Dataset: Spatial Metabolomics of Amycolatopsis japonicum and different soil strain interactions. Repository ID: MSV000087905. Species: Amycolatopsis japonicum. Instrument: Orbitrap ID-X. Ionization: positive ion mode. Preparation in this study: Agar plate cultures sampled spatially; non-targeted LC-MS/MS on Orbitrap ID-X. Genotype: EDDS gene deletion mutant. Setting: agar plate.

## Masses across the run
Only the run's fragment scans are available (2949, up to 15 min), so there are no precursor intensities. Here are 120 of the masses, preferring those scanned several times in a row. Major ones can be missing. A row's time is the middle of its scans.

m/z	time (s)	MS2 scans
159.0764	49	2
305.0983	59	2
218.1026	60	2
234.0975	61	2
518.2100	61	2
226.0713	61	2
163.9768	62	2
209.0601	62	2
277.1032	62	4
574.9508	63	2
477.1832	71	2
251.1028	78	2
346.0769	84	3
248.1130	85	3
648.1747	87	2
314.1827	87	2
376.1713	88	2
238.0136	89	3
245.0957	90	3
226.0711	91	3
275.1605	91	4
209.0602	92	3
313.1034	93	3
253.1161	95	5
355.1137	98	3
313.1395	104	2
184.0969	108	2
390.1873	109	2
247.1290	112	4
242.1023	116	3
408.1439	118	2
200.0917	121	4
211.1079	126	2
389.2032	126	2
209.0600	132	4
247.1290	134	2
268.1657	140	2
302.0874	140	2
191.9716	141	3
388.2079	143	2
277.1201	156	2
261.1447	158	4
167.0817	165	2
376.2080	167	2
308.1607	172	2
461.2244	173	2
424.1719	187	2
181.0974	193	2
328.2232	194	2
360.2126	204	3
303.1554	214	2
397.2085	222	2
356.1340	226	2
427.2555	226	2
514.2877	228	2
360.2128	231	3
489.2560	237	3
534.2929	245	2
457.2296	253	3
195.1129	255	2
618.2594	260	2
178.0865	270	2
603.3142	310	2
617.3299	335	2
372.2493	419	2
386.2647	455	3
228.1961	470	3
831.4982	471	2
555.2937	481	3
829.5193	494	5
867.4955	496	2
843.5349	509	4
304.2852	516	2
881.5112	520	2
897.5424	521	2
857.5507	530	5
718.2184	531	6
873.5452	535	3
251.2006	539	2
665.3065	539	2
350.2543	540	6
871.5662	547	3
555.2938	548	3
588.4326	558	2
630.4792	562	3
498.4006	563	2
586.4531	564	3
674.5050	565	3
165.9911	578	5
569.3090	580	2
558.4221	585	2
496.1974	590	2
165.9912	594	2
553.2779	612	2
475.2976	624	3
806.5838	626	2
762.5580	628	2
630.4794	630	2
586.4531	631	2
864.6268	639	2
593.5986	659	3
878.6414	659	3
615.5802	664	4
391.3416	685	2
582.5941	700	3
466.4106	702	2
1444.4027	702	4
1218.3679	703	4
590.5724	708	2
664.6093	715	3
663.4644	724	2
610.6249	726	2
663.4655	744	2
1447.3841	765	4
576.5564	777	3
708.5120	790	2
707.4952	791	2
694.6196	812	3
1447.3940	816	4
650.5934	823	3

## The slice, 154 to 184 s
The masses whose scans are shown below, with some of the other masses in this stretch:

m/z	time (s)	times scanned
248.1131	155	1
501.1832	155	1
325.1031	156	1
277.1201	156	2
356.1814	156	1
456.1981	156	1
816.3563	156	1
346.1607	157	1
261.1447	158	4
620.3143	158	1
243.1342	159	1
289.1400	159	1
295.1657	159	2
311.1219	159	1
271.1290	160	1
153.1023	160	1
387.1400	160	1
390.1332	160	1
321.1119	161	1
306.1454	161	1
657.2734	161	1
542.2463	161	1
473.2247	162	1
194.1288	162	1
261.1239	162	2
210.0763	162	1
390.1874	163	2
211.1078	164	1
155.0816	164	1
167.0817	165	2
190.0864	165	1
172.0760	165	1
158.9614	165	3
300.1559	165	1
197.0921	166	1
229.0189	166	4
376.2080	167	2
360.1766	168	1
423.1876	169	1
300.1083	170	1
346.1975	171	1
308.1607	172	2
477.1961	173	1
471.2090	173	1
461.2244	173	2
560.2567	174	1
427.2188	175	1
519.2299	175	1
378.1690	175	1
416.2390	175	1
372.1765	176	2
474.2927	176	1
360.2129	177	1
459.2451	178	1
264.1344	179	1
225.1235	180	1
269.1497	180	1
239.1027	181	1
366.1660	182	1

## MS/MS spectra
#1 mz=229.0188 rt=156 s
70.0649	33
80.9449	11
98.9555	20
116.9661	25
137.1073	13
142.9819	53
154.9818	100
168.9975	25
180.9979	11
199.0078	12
Neutral losses: CH2O to 199.0078, C2H4O2 to 168.9975.

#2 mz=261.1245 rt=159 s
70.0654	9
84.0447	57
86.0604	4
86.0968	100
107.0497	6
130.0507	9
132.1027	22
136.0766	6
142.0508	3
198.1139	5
Likely cyclo(tyrosyl-prolyl), O=C1NC(Cc2ccc(O)cc2)C(=O)N2CCCC12 or a close isomer (C14H16N2O3, [M+H]+). (p = 0.72). Class: Carboxylic acids and derivatives.
Annotated peaks:
  70.0654: C4H8N+ (C10H9NO3 lost)
  84.0447: C4H6NO+ (C10H11NO2 lost)
  86.0604: C4H8NO+ (C10H9NO2 lost)
  86.0968: C5H12N+ (C9H5NO3 lost)
  107.0497: C7H7O+ (C7H10N2O2 lost)
  130.0507: C5H8NO3+ (C9H9N lost)

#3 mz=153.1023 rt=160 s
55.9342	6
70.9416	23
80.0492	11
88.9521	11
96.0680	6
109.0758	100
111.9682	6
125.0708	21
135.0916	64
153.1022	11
Ion C8H13N2O+, likely [M+H]+ of C8H12N2O; structure open. (p = 0.86). Class: Diazines.
Annotated peaks:
  80.0492: C5H6N+ (C3H7NO lost)
  109.0758: C6H9N2+ (C2H4O lost)
  125.0708: C6H9N2O+ (C2H4 lost)
  135.0916: C8H11N2+ (H2O lost)
  153.1022: C8H13N2O+ precursor

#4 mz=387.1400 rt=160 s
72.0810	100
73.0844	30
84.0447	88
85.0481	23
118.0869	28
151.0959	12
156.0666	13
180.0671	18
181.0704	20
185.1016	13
By mass alone: 84.0447 C4H6NO+, 72.0810 C4H10N+. Often a marker: 84.0447 (glutamate or glutamine fragment); isomers are possible.

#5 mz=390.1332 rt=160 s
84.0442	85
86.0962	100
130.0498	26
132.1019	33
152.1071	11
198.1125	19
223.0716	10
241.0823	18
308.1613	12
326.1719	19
Best ion formula, uncertain: C15H24N3O7S+. Another ion of the same compound would help confirm this. (p = 0.74).
Annotated peaks:
  84.0442: C4H6NO+
  86.0962: C5H12N+
  130.0498: C5H8NO3+
  132.1019: C6H14NO2+
  152.1071: C9H14NO+
  198.1125: C10H16NO3+ (C5H8N2O4S lost)
  223.0716: C10H11N2O4+ (C5H13NO3S lost)
  241.0823: C10H13N2O5+ (C5H11NO2S lost)

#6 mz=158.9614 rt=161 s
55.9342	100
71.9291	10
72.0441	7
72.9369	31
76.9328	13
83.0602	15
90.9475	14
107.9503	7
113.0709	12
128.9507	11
Likely salt cluster ion. (p = 0.80)

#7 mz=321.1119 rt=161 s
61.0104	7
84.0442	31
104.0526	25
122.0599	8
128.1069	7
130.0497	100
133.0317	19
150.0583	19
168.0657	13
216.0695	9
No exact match. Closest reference: gamma-Glutamylmethionine, CSCCC(NC(=O)CCC(N)C(=O)O)C(=O)O ([M+H]+ 279.1009), shifted by +42.0106 (+C2H2O). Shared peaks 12, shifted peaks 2. Ion C12H21N2O6S+, neutral C12H20N2O6S. Treat the relationship as a lead only.
Annotated peaks:
  61.0104: C2H5S+
  84.0442: C4H6NO+
  104.0526: C4H10NS+
  122.0599: C7H8NO+ (C5H13NO5S lost)
  130.0497: C5H8NO3+ (C7H13NO3S lost)
  133.0317: C5H9O2S+ (C7H12N2O4 lost)
  150.0583: C5H12NO2S+ (C7H9NO4 lost)
  168.0657: C8H10NO3+ (C4H11NO3S lost)
  216.0695: C9H14NO3S+ (C3H7NO3 lost)

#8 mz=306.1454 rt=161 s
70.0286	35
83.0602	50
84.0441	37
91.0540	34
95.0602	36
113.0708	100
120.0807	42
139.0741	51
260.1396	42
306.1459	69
Ion C15H20N3O4+, likely [M+H]+ of C15H19N3O4; structure open. (p = 0.79).
Annotated peaks:
  70.0286: C3H4NO+
  83.0602: C4H7N2+
  84.0441: C4H6NO+
  91.0540: C7H7+
  95.0602: C5H7N2+
  113.0708: C5H9N2O+ (C10H11NO3 lost)
  120.0807: C8H10N+ (C7H10N2O4 lost)
  139.0741: C6H9N3O+•
  260.1396: C14H18N3O2+ (CH2O2 lost)
  306.1459: C15H20N3O4+ precursor

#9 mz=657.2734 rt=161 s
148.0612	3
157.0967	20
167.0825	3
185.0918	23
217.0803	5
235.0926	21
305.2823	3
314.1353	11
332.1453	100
The ion is C27H41N6O13+. (p = 0.96). Class: Peptidomimetics.
Annotated peaks:
  157.0967: C7H13N2O2+
  185.0918: C8H13N2O3+
  332.1453: C13H22N3O7+

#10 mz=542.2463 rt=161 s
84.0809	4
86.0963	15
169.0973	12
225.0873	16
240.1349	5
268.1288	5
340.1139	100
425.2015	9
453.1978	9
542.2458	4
By mass alone: 169.0973 C8H13N2O2+, 86.0963 C5H12N+.

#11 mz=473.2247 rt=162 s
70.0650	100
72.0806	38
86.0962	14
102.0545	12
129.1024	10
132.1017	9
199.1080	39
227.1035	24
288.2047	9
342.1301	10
Best ion formula, uncertain: C20H33N4O9+. Another ion of the same compound would help confirm this. (p = 0.81).
Annotated peaks:
  70.0650: C4H8N+
  72.0806: C4H10N+
  86.0962: C5H12N+
  102.0545: C4H8NO2+
  129.1024: C6H13N2O+
  132.1017: C6H14NO2+
  199.1080: C9H15N2O3+

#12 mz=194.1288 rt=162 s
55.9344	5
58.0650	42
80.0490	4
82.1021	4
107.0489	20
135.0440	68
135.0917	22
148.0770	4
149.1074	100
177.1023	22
Ion C10H16N3O+, likely [M+H]+ of C10H15N3O; structure open. (p = 0.92).
Annotated peaks:
  58.0650: C3H8N+ (C7H8N2O lost)
  80.0490: C5H6N+ (C5H10N2O lost)
  107.0489: C7H7O+ (C3H9N3 lost)
  135.0917: C8H11N2+ (C2H5NO lost)
  149.1074: C9H13N2+ (CH3NO lost)
  177.1023: C10H13N2O+ (NH3 lost)

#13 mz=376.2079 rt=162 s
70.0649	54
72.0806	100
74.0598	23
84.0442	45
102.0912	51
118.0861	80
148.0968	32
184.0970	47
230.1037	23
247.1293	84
Ion C16H30N3O7+, likely [M+H]+ of C16H29N3O7; structure open. (p = 0.98).
Annotated peaks:
  70.0649: C4H8N+
  72.0806: C4H10N+
  74.0598: C3H8NO+
  84.0442: C4H6NO+
  102.0912: C5H12NO+
  118.0861: C5H12NO2+
  148.0968: C6H14NO3+
  184.0970: C9H14NO3+ (C7H16N2O4 lost)
  230.1037: C13H14N2O2+•
  247.1293: C10H19N2O5+ (C6H11NO2 lost)

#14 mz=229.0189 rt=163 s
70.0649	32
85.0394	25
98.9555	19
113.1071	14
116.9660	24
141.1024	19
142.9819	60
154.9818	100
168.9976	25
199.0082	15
Neutral losses: CH2O to 199.0082, C2H4O2 to 168.9976.

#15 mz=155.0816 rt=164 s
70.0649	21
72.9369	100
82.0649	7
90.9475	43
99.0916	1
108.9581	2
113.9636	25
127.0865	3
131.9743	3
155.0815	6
Best ion formula, uncertain: C7H11N2O2+. Some main peaks are unassigned, so the spectrum may be mixed.

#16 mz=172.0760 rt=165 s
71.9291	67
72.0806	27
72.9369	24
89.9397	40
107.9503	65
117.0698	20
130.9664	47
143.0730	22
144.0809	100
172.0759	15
The ion is C11H10NO+. This scan alone may not settle the call. Some main peaks are unassigned, so the spectrum may be mixed.

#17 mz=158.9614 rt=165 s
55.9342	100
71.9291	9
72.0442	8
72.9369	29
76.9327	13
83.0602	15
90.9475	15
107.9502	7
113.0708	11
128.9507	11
Likely salt cluster ion. (p = 0.80)

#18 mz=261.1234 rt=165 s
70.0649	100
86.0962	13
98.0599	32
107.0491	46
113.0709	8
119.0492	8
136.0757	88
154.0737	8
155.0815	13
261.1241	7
Level 2: cyclo(tyrosyl-prolyl) | C14H16N2O3 | [M+H]+ | C1CCC2C(O)=NC(Cc3ccc(O)cc3)C(=O)N12.
Annotated peaks:
  70.0649: C4H8N+ pyrrolinium (proline/pyrrolidine immonium)
  98.0599: C5H8NO+ (C9H9NO2 lost)
  107.0491: C7H7O+ hydroxybenzyl
  113.0709: C5H9N2O+ (C9H8O2 lost)
  119.0492: C8H7O+ (C6H10N2O2 lost)
  136.0757: C8H10NO+ tyrosine immonium
  155.0815: C7H11N2O2+ (C7H6O lost)
  261.1241: C14H17N2O3+ precursor

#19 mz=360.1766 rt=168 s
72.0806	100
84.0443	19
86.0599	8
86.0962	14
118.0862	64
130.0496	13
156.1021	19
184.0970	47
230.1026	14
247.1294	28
Best ion formula, uncertain: C15H26N3O7+. (p = 0.51).
Annotated peaks:
  72.0806: C4H10N+
  84.0443: C4H6NO+
  86.0599: C4H8NO+
  86.0962: C5H12N+
  118.0862: C5H12NO2+
  130.0496: C5H8NO3+
  156.1021: C8H14NO2+
  184.0970: C9H14NO3+ (C6H12N2O4 lost)
  230.1026: C10H16NO5+ (C5H10N2O2 lost)
  247.1294: C10H19N2O5+ (C5H7NO2 lost)

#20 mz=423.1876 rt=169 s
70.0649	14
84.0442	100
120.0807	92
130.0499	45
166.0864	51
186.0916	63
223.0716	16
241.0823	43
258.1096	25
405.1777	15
Ion C19H27N4O7+, likely [M+H]+ of C19H26N4O7; structure open. (p = 0.97).
Annotated peaks:
  70.0649: C4H8N+
  84.0442: C4H6NO+
  120.0807: C8H10N+
  130.0499: C5H8NO3+
  166.0864: C9H12NO2+
  186.0916: C12H12NO+
  223.0716: C10H11N2O4+
  241.0823: C10H13N2O5+ (C9H14N2O2 lost)
  258.1096: C12H18O6+•

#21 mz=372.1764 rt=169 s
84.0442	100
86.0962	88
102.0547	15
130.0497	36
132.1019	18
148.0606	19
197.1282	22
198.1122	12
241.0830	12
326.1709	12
The ion is C16H26N3O7+. (p = 0.97). Class: Carboxylic acids and derivatives.
Annotated peaks:
  84.0442: C4H6NO+
  86.0962: C5H12N+
  102.0547: C4H8NO2+
  130.0497: C5H8NO3+
  132.1019: C6H14NO2+
  148.0606: C5H10NO4+
  197.1282: C10H17N2O2+ (C6H9NO5 lost)
  198.1122: C10H16NO3+ (C6H10N2O4 lost)
  326.1709: C15H24N3O5+ (CH2O2 lost)

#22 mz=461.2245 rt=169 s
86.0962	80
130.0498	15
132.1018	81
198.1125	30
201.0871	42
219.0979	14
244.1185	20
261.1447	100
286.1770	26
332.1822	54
Ion C19H33N4O9+, likely [M+H]+ of C19H32N4O9; structure open. (p = 0.99). Class: Carboxylic acids and derivatives.
Annotated peaks:
  86.0962: C5H12N+
  130.0498: C5H8NO3+
  132.1018: C6H14NO2+
  198.1125: C10H16NO3+
  201.0871: C8H13N2O4+
  219.0979: C8H15N2O5+
  244.1185: C11H18NO5+
  261.1447: C11H21N2O5+

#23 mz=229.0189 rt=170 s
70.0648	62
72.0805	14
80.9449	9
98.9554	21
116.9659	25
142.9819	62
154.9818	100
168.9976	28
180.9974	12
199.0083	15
Neutral losses: CH2O to 199.0083, C2H4O2 to 168.9976.

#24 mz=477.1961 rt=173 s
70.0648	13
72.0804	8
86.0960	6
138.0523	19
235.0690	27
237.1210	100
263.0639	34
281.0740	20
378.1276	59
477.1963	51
Ion C20H30N4NaO8+, likely [M+Na]+ of C20H30N4O8; structure open. (p = 0.94). Class: Polypeptides.
Ranked candidates for C20H30N4O8 [M+Na]+:
  CC(C)C(NC(=O)C1CCCN1C(=O)C(CCC(=O)O)NC(=O)C1CCC(=O)N1)C(=O)O (in silico): 21%
  other: 79%
Annotated peaks:
  70.0648: C4H8N+
  72.0804: C4H10N+
  86.0960: C5H12N+
  138.0523: C5H9NNaO2+
  235.0690: C9H12N2NaO4+
  237.1210: C10H18N2NaO3+
  263.0639: C10H12N2NaO5+
  281.0740: C10H14N2NaO6+ (C10H16N2O2 lost)
  378.1276: C15H21N3NaO7+ (C5H9NO lost)
  477.1963: C20H30N4NaO8+ precursor

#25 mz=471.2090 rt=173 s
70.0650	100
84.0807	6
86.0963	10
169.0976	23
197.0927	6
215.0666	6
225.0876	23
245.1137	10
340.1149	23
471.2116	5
Best ion formula, uncertain: C20H31N4O9+. Another ion of the same compound would help confirm this. (p = 0.82).
Annotated peaks:
  70.0650: C4H8N+
  84.0807: C5H10N+
  86.0963: C5H12N+
  169.0976: C8H13N2O2+
  197.0927: C9H13N2O3+
  215.0666: C8H11N2O5+
  225.0876: C10H13N2O4+
  245.1137: C10H17N2O5+
  340.1149: C16H20O8+•
  471.2116: C20H31N4O9+ precursor

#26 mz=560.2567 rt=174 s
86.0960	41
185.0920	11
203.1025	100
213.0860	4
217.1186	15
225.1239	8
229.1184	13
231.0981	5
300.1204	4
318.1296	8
Ion C23H38N5O11+, likely [M+H]+ of C23H37N5O11; structure open. (p = 0.99).
Annotated peaks:
  86.0960: C5H12N+
  185.0920: C8H13N2O3+
  203.1025: C8H15N2O4+
  213.0860: C9H13N2O4+
  217.1186: C9H17N2O4+
  225.1239: C11H17N2O3+
  229.1184: C10H17N2O4+
  231.0981: C9H15N2O5+
  318.1296: C12H20N3O7+

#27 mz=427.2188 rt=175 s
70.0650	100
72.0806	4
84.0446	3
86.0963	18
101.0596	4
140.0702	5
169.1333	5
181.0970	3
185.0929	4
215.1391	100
Ion C19H31N4O7+, likely [M+H]+ of C19H30N4O7; structure open. (p = 0.95).
Annotated peaks:
  70.0650: C4H8N+
  86.0963: C5H12N+
  140.0702: C7H10NO2+
  169.1333: C9H17N2O+
  215.1391: C10H19N2O3+

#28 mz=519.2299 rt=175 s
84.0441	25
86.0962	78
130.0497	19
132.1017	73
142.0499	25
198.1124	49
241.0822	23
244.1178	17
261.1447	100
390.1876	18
Ion C21H35N4O11+, likely [M+H]+ of C21H34N4O11; structure open. (p = 0.98).
Ranked candidates for C21H34N4O11 [M+H]+:
  CC(C)CC(NC(=O)CCC(NC(=O)CCC(NC(=O)CCC(N)C(=O)O)C(=O)O)C(=O)O)C(=O)O (in silico): 16%
  other: 84%
Annotated peaks:
  84.0441: C4H6NO+
  86.0962: C5H12N+
  130.0497: C5H8NO3+
  132.1017: C6H14NO2+
  142.0499: C6H8NO3+
  198.1124: C10H16NO3+
  241.0822: C10H13N2O5+
  244.1178: C11H18NO5+
  261.1447: C11H21N2O5+

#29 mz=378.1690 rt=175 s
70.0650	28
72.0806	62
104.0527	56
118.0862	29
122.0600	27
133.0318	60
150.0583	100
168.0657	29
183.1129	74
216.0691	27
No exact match. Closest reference: gamma-Glutamylmethionine, CSCCC(NC(=O)CCC(N)C(=O)O)C(=O)O ([M+H]+ 279.1009), shifted by +99.0684 (+C5H9NO). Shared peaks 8, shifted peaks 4. Likely C15H27N3O6S, observed as [M+H]+. The scaffold is a hypothesis.
Annotated peaks:
  104.0527: C4H10NS+
  122.0600: C7H8NO+
  133.0318: C5H9O2S+
  150.0583: C5H12NO2S+
  168.0657: C8H10NO3+
  183.1129: C9H15N2O2+ (C6H13NO4S lost)
  216.0691: C9H14NO3S+ (C6H14N2O3 lost)

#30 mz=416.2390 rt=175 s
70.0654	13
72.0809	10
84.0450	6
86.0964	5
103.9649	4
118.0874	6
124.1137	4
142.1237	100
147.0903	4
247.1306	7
By mass alone: 86.0964 C5H12N+, 72.0809 C4H10N+, 70.0654 C4H8N+.

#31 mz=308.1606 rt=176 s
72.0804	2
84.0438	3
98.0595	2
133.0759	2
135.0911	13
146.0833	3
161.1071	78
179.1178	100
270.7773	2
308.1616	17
Best ion formula, uncertain: C15H22N3O4+. (p = 0.56).
Annotated peaks:
  135.0911: C8H11N2+ (C7H11NO4 lost)
  161.1071: C10H13N2+ (C5H9NO4 lost)
  179.1178: C10H15N2O+ (C5H7NO3 lost)
  308.1616: C15H22N3O4+ precursor

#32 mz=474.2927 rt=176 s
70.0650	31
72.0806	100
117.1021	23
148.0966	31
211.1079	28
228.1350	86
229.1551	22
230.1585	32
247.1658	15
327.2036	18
Best ion formula, uncertain: C21H40N5O7+. (p = 0.80).
Annotated peaks:
  70.0650: C4H8N+
  72.0806: C4H10N+
  117.1021: C5H13N2O+
  148.0966: C6H14NO3+
  211.1079: C10H15N2O3+
  229.1551: C11H21N2O3+
  247.1658: C11H23N2O4+
  327.2036: C17H29NO5+•

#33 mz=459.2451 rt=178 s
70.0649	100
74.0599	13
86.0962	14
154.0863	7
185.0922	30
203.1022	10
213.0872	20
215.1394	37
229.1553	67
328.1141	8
The ion is C20H35N4O8+. Possibly formed in the source. (p = 0.99).
Annotated peaks:
  70.0649: C4H8N+
  74.0599: C3H8NO+
  86.0962: C5H12N+
  154.0863: C8H12NO2+
  185.0922: C8H13N2O3+
  203.1022: C8H15N2O4+
  213.0872: C9H13N2O4+
  215.1394: C10H19N2O3+
  229.1553: C11H21N2O3+
  328.1141: C13H18N3O7+ (C7H17NO lost)

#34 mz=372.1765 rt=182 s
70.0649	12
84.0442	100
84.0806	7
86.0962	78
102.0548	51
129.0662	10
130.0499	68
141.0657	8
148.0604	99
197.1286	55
Ion C16H26N3O7+, likely [M+H]+ of C16H25N3O7; structure open. (p = 0.93). Class: Polypeptides.
Ranked candidates:
  CC(C)CC(NC(=O)C1CCC(=O)N1)C(=O)NC(CCC(=O)O)C(=O)O as [M+H]+ (in silico): 15%
  Glu-Leu-Glu, CC(C)CC(NC(=O)C(N)CCC(=O)O)C(=O)NC(CCC(=O)O)C(=O)O as [M+H-H2O]+: 10%
  other: 75%
Annotated peaks:
  70.0649: C4H8N+
  84.0442: C4H6NO+
  84.0806: C5H10N+
  86.0962: C5H12N+
  102.0548: C4H8NO2+
  129.0662: C5H9N2O2+
  130.0499: C5H8NO3+
  141.0657: C6H9N2O2+
  148.0604: C5H10NO4+
  197.1286: C10H17N2O2+ (C6H9NO5 lost)

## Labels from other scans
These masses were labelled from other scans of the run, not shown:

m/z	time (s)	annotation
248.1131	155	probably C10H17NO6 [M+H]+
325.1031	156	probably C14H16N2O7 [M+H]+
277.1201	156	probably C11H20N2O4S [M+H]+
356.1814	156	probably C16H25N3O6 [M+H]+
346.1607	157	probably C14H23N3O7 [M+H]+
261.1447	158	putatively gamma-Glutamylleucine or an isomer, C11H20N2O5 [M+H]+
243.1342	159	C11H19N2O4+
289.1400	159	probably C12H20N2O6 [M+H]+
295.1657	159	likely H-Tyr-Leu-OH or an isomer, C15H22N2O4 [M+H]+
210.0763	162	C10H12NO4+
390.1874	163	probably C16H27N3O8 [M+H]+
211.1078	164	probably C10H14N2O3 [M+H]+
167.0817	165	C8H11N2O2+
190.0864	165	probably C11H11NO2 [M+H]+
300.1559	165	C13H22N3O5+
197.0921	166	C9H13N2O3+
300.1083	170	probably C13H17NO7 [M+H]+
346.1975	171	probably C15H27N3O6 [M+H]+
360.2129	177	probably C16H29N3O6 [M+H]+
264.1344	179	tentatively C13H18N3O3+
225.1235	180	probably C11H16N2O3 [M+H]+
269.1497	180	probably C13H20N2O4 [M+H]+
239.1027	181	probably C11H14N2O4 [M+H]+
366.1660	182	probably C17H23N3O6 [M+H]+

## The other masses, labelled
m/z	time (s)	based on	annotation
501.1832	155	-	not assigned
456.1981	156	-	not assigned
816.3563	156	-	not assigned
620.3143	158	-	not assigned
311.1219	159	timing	probably [M+Na]+ of the molecule that gives 289.1400 (C12H20N2O6)
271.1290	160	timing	probably [M+H-H2O]+ of the molecule that gives 289.1400 (C12H20N2O6)
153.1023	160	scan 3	probably C8H12N2O [M+H]+
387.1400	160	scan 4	not assigned
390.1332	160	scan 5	tentatively C15H24N3O7S+
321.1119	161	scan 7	probably C12H20N2O6S [M+H]+
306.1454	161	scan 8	probably C15H19N3O4 [M+H]+
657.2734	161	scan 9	C27H41N6O13+
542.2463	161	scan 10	not assigned
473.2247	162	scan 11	tentatively C20H33N4O9+
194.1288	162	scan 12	probably C10H15N3O [M+H]+
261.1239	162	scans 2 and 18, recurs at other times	likely cyclo(tyrosyl-prolyl) or an isomer, C14H16N2O3 [M+H]+ (perhaps background, or a peak's tail)
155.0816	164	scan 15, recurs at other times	tentatively C7H11N2O2+ (the spectrum may be mixed) (perhaps background, or a peak's tail)
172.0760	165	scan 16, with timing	probably [M+H-H2O]+ of the molecule that gives 190.0864 (C11H11NO2)
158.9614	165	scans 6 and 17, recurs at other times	probably a salt cluster ion (perhaps background, or a peak's tail)
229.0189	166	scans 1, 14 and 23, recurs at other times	not assigned (perhaps background, or a peak's tail)
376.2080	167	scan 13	probably C16H29N3O7 [M+H]+
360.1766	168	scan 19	tentatively C15H26N3O7+
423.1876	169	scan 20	probably C19H26N4O7 [M+H]+
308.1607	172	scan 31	tentatively C15H22N3O4+
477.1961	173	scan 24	probably C20H30N4O8 [M+Na]+
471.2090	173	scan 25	tentatively C20H31N4O9+
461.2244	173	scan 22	probably C19H32N4O9 [M+H]+
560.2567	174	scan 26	probably C23H37N5O11 [M+H]+
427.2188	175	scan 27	probably C19H30N4O7 [M+H]+
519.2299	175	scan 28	probably C21H34N4O11 [M+H]+
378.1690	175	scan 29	probably C15H27N3O6S [M+H]+
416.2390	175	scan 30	not assigned
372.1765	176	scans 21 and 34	probably C16H25N3O7 [M+H]+
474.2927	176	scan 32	tentatively C21H40N5O7+
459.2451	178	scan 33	C20H35N4O8+

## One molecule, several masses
- At 159 s, 3 masses probably come from one molecule, C12H20N2O6: 289.1400 [M+H]+, 311.1219 [M+Na]+ and 271.1290 [M+H-H2O]+.
- At 165 s, 2 masses probably come from one molecule, C11H11NO2: 190.0864 [M+H]+ and 172.0760 [M+H-H2O]+.